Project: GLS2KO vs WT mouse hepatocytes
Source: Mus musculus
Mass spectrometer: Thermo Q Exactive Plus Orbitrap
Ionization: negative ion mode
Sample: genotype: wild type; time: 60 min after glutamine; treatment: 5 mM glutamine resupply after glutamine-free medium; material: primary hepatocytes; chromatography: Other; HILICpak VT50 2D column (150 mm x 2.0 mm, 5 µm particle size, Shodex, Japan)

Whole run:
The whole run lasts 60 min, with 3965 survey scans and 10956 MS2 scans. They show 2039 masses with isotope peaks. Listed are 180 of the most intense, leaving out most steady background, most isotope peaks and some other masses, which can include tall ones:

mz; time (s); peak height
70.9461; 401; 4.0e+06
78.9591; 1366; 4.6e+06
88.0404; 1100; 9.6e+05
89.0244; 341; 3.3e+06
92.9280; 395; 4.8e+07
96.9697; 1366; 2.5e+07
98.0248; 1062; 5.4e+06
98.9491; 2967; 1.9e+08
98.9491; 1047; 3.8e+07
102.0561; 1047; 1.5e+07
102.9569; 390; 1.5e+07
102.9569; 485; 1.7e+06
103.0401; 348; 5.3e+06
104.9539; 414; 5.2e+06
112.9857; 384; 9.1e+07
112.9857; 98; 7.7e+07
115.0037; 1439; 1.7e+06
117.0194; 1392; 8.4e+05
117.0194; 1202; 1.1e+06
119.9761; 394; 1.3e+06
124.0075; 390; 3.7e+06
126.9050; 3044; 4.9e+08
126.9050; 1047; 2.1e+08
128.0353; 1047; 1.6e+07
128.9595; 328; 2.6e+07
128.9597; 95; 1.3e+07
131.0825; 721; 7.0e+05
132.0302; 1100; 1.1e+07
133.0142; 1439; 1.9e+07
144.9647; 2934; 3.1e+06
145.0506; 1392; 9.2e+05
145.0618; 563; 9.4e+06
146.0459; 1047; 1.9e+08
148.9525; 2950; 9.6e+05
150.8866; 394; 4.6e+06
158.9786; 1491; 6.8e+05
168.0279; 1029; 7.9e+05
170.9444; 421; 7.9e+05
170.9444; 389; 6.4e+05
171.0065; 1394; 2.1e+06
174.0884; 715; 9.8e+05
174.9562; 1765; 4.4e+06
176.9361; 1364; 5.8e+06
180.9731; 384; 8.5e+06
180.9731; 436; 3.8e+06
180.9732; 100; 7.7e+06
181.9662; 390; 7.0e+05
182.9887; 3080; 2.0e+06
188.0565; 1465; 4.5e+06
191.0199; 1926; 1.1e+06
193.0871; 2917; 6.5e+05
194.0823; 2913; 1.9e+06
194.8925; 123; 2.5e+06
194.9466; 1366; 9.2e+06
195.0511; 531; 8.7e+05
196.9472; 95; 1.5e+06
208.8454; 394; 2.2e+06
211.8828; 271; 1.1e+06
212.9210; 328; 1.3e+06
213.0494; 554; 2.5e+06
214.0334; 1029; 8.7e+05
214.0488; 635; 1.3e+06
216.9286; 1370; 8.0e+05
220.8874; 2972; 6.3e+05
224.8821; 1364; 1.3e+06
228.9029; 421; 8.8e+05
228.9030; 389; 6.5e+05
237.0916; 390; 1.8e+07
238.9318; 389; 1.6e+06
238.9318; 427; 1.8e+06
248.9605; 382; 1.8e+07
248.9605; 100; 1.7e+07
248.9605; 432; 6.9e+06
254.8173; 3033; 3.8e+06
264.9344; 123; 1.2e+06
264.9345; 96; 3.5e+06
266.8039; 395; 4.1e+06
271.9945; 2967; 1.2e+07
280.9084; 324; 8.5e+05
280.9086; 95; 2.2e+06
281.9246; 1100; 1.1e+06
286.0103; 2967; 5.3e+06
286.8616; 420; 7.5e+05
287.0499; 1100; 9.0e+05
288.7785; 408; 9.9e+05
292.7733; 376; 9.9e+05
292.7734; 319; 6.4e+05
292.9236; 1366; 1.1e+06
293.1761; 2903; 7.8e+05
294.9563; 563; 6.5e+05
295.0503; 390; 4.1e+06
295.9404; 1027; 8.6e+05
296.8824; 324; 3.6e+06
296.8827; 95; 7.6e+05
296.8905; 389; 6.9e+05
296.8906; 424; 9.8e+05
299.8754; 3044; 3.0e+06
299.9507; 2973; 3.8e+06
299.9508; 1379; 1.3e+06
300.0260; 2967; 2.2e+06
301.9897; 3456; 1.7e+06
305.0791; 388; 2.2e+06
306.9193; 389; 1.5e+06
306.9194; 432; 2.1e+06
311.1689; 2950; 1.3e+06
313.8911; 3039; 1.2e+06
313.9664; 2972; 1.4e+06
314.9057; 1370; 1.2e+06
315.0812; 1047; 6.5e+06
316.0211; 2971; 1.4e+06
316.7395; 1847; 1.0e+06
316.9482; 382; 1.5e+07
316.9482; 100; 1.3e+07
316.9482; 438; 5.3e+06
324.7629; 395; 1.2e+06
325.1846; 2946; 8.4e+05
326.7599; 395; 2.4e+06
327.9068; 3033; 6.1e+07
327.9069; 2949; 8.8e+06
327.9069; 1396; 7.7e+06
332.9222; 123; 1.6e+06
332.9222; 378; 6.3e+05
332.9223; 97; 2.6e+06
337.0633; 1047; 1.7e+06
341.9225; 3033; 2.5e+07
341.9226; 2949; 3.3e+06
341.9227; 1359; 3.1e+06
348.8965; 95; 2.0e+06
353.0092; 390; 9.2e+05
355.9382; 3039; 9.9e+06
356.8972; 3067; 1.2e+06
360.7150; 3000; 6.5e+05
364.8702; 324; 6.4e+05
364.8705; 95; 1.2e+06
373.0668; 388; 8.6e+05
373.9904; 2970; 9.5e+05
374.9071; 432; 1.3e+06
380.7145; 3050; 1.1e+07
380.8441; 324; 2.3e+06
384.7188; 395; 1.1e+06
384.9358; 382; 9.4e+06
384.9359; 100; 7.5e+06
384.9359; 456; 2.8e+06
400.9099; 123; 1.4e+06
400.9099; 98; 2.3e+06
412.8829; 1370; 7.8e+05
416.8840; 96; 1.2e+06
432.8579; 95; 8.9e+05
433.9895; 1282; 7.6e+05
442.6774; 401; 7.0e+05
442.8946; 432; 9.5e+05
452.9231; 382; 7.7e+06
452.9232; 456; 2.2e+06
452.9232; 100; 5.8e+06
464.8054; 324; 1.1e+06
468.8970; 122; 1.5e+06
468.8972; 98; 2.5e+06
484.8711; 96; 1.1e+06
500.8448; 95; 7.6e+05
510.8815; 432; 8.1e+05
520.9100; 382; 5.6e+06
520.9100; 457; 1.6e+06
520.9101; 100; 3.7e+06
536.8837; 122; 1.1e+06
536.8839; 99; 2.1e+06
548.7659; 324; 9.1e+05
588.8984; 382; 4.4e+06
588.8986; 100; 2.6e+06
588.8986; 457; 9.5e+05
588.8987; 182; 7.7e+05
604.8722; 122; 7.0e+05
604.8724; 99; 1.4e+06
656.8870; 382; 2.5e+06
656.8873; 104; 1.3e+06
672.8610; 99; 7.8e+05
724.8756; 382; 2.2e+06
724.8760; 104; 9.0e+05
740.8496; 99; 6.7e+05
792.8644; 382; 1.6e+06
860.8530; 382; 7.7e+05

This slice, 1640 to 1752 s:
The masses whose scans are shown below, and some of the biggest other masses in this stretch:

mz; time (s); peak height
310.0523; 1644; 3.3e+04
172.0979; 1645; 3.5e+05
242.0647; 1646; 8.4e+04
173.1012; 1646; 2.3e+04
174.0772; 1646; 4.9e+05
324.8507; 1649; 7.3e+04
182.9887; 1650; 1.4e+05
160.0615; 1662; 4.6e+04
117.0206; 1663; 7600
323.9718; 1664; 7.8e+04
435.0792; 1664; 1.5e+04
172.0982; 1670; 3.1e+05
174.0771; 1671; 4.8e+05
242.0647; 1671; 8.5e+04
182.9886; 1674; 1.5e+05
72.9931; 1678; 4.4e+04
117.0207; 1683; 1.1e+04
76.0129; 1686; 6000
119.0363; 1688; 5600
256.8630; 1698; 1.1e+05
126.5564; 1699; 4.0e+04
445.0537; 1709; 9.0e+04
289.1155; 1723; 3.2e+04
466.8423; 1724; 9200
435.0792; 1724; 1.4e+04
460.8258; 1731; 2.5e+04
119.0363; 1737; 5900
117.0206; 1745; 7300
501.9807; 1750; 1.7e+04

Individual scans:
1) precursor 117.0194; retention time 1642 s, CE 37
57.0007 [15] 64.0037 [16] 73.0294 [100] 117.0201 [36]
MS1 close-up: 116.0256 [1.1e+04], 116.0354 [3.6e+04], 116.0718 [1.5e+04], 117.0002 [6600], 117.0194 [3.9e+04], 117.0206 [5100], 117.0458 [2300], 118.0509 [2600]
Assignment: Composition C4H5O4-; not identified further.
Peaks:
- 73.0294 C3H5O2-
- 117.0201 C4H5O4- precursor

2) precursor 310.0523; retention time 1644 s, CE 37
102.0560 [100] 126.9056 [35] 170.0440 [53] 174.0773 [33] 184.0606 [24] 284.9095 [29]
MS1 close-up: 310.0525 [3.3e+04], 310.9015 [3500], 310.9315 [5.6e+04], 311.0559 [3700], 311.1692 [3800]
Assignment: No confident formula. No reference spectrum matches.

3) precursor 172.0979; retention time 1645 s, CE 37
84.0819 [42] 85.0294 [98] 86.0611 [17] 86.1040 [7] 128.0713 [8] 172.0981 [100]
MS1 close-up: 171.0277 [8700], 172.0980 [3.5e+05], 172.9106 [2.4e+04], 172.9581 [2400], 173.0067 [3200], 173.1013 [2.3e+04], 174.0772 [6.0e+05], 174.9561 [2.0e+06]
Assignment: Ion C8H14NO3-, likely [M-H]- of C8H15NO3; structure open.
Peaks:
- 84.0819 C5H10N-
- 85.0294 C4H5O2-
- 86.0611 C4H8NO-
- 128.0713 C6H10NO2-
- 172.0981 C8H14NO3- precursor
Structure candidates for C8H15NO3 [M-H]-, most likely first:
- 33% CC(C)(C(=O)O)N1CCOCC1
- 67% something else

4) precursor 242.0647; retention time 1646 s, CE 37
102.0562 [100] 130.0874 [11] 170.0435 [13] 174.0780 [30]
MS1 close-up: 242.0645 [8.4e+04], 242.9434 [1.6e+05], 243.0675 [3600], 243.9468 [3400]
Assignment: Ion C8H13NNaO6-, likely [M-H+HCOONa]- of C7H13NO4; structure open. This ion alone may not settle the call.
Peaks:
- 102.0562 C4H8NO2-
- 130.0874 C6H12NO2-
- 170.0435 C5H9NNaO4-
- 174.0780 C7H12NO4-

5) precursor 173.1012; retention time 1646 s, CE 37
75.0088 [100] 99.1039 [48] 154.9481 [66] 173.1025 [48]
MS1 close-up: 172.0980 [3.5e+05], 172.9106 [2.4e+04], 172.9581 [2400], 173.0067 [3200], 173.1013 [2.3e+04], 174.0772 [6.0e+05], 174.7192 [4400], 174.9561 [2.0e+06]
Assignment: Best ion formula, uncertain: C8H14NO3-. The selected precursor is its M+1 isotope peak. The spectrum may be mixed.

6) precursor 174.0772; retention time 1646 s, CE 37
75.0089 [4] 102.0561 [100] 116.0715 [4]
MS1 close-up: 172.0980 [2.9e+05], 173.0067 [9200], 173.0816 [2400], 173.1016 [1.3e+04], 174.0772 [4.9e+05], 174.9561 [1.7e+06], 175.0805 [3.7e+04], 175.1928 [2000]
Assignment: Ion C7H12NO4-, likely [M-H]- of C7H13NO4; structure open.
Peaks:
- 75.0089 C2H3O3-
- 102.0561 C4H8NO2-
- 116.0715 C5H10NO2-

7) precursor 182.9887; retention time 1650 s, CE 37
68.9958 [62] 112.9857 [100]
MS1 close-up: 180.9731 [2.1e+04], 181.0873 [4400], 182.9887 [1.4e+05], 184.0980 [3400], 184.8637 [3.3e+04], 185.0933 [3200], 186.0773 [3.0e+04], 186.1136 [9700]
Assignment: Composition C3HF6O2-; not identified further.
Peaks:
- 68.9958 CF3-
- 112.9857 C2F3O2-

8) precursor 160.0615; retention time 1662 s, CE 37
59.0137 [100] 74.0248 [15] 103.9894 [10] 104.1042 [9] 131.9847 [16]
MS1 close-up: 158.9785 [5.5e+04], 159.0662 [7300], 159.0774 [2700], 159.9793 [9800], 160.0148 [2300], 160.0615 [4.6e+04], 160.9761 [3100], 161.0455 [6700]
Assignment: Composition C6H10NO4-; not identified further.
Peaks:
- 59.0137 C2H3O2-
- 74.0248 C2H4NO2-

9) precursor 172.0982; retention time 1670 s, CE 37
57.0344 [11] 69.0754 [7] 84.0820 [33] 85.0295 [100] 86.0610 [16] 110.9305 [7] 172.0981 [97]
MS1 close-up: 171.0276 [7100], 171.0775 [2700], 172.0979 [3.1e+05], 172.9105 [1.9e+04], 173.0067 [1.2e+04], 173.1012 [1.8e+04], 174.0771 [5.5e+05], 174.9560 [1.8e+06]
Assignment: Ion C8H14NO3-, likely [M-H]- of C8H15NO3; structure open.
Peaks:
- 57.0344 C3H5O-
- 84.0820 C5H10N-
- 85.0295 C4H5O2-
- 86.0610 C4H8NO-
- 172.0981 C8H14NO3- precursor
Structure candidates for C8H15NO3 [M-H]-, most likely first:
- 33% CC(C)(C(=O)O)N1CCOCC1
- 67% something else

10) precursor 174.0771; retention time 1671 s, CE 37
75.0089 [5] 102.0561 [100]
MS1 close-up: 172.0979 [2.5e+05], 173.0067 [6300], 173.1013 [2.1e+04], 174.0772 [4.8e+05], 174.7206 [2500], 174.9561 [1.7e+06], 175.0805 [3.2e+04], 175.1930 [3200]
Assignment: Ion C7H12NO4-, likely [M-H]- of C7H13NO4; structure open. Class: Carboxylic acids and derivatives.
Peaks:
- 75.0089 C2H3O3-
- 102.0561 C4H8NO2-

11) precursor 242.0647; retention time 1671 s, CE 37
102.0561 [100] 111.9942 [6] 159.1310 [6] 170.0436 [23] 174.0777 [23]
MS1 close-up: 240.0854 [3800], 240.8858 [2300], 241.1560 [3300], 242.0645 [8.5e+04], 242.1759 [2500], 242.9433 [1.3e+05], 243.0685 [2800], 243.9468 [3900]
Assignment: Ion C8H13NNaO6-, likely [M-H+HCOONa]- of C7H13NO4; structure open. This ion alone may not settle the call.
Peaks:
- 102.0561 C4H8NO2-
- 170.0436 C5H9NNaO4-
- 174.0777 C7H12NO4-

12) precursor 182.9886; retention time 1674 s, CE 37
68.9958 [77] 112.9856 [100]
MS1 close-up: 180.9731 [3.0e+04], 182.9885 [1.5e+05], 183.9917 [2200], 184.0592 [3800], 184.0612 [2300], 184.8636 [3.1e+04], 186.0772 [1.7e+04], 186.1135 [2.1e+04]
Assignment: Composition C3HF6O2-; not identified further.
Peaks:
- 68.9958 CF3-
- 112.9856 C2F3O2-

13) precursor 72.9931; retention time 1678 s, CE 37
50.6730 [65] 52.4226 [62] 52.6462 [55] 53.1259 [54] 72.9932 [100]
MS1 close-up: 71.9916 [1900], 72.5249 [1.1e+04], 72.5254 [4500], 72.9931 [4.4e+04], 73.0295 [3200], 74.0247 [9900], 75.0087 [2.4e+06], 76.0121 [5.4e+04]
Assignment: Best ion formula, uncertain: C2HO3-. May be an in-source fragment. Much of the strong signal is not assigned to this ion.

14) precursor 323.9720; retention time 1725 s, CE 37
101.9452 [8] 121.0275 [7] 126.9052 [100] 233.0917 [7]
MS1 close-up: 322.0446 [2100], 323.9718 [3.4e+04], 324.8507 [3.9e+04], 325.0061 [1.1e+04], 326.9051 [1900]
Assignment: Reads as inorganic or metal-containing ion.

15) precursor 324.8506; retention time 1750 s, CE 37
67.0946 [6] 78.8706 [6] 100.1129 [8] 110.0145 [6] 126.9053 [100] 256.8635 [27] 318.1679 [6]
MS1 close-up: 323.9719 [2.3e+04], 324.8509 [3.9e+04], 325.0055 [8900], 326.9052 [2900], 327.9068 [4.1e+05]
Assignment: Reads as inorganic or metal-containing ion.

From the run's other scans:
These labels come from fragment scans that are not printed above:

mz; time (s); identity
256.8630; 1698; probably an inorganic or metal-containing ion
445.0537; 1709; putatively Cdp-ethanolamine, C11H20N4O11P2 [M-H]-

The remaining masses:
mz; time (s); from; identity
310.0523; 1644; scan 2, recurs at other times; unknown (perhaps background, or a peak's tail)
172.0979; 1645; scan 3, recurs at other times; probably C8H15NO3 [M-H]- (perhaps background, or a peak's tail)
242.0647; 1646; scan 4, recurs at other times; probably C7H13NO4 [M-H+HCOONa]- (perhaps background, or a peak's tail)
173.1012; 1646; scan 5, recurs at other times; perhaps an isotope peak of C8H14NO3- (perhaps background, or a peak's tail)
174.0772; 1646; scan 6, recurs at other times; probably C7H13NO4 [M-H]- (perhaps background, or a peak's tail)
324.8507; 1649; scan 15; probably an inorganic or metal-containing ion
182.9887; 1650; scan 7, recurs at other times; C3HF6O2- (perhaps background, or a peak's tail)
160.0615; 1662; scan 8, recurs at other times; C6H10NO4- (perhaps background, or a peak's tail)
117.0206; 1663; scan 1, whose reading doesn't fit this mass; unknown
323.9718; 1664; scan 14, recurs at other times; probably an inorganic or metal-containing ion (perhaps background, or a peak's tail)
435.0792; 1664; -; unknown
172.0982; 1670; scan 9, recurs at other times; probably C8H15NO3 [M-H]- (perhaps background, or a peak's tail)
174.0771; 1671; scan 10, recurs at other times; probably C7H13NO4 [M-H]- (perhaps background, or a peak's tail)
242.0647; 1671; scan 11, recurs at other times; probably C7H13NO4 [M-H+HCOONa]- (perhaps background, or a peak's tail)
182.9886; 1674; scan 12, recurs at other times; C3HF6O2- (perhaps background, or a peak's tail)
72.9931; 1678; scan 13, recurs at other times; tentatively C2HO3- (the spectrum may be mixed) (perhaps background, or a peak's tail)
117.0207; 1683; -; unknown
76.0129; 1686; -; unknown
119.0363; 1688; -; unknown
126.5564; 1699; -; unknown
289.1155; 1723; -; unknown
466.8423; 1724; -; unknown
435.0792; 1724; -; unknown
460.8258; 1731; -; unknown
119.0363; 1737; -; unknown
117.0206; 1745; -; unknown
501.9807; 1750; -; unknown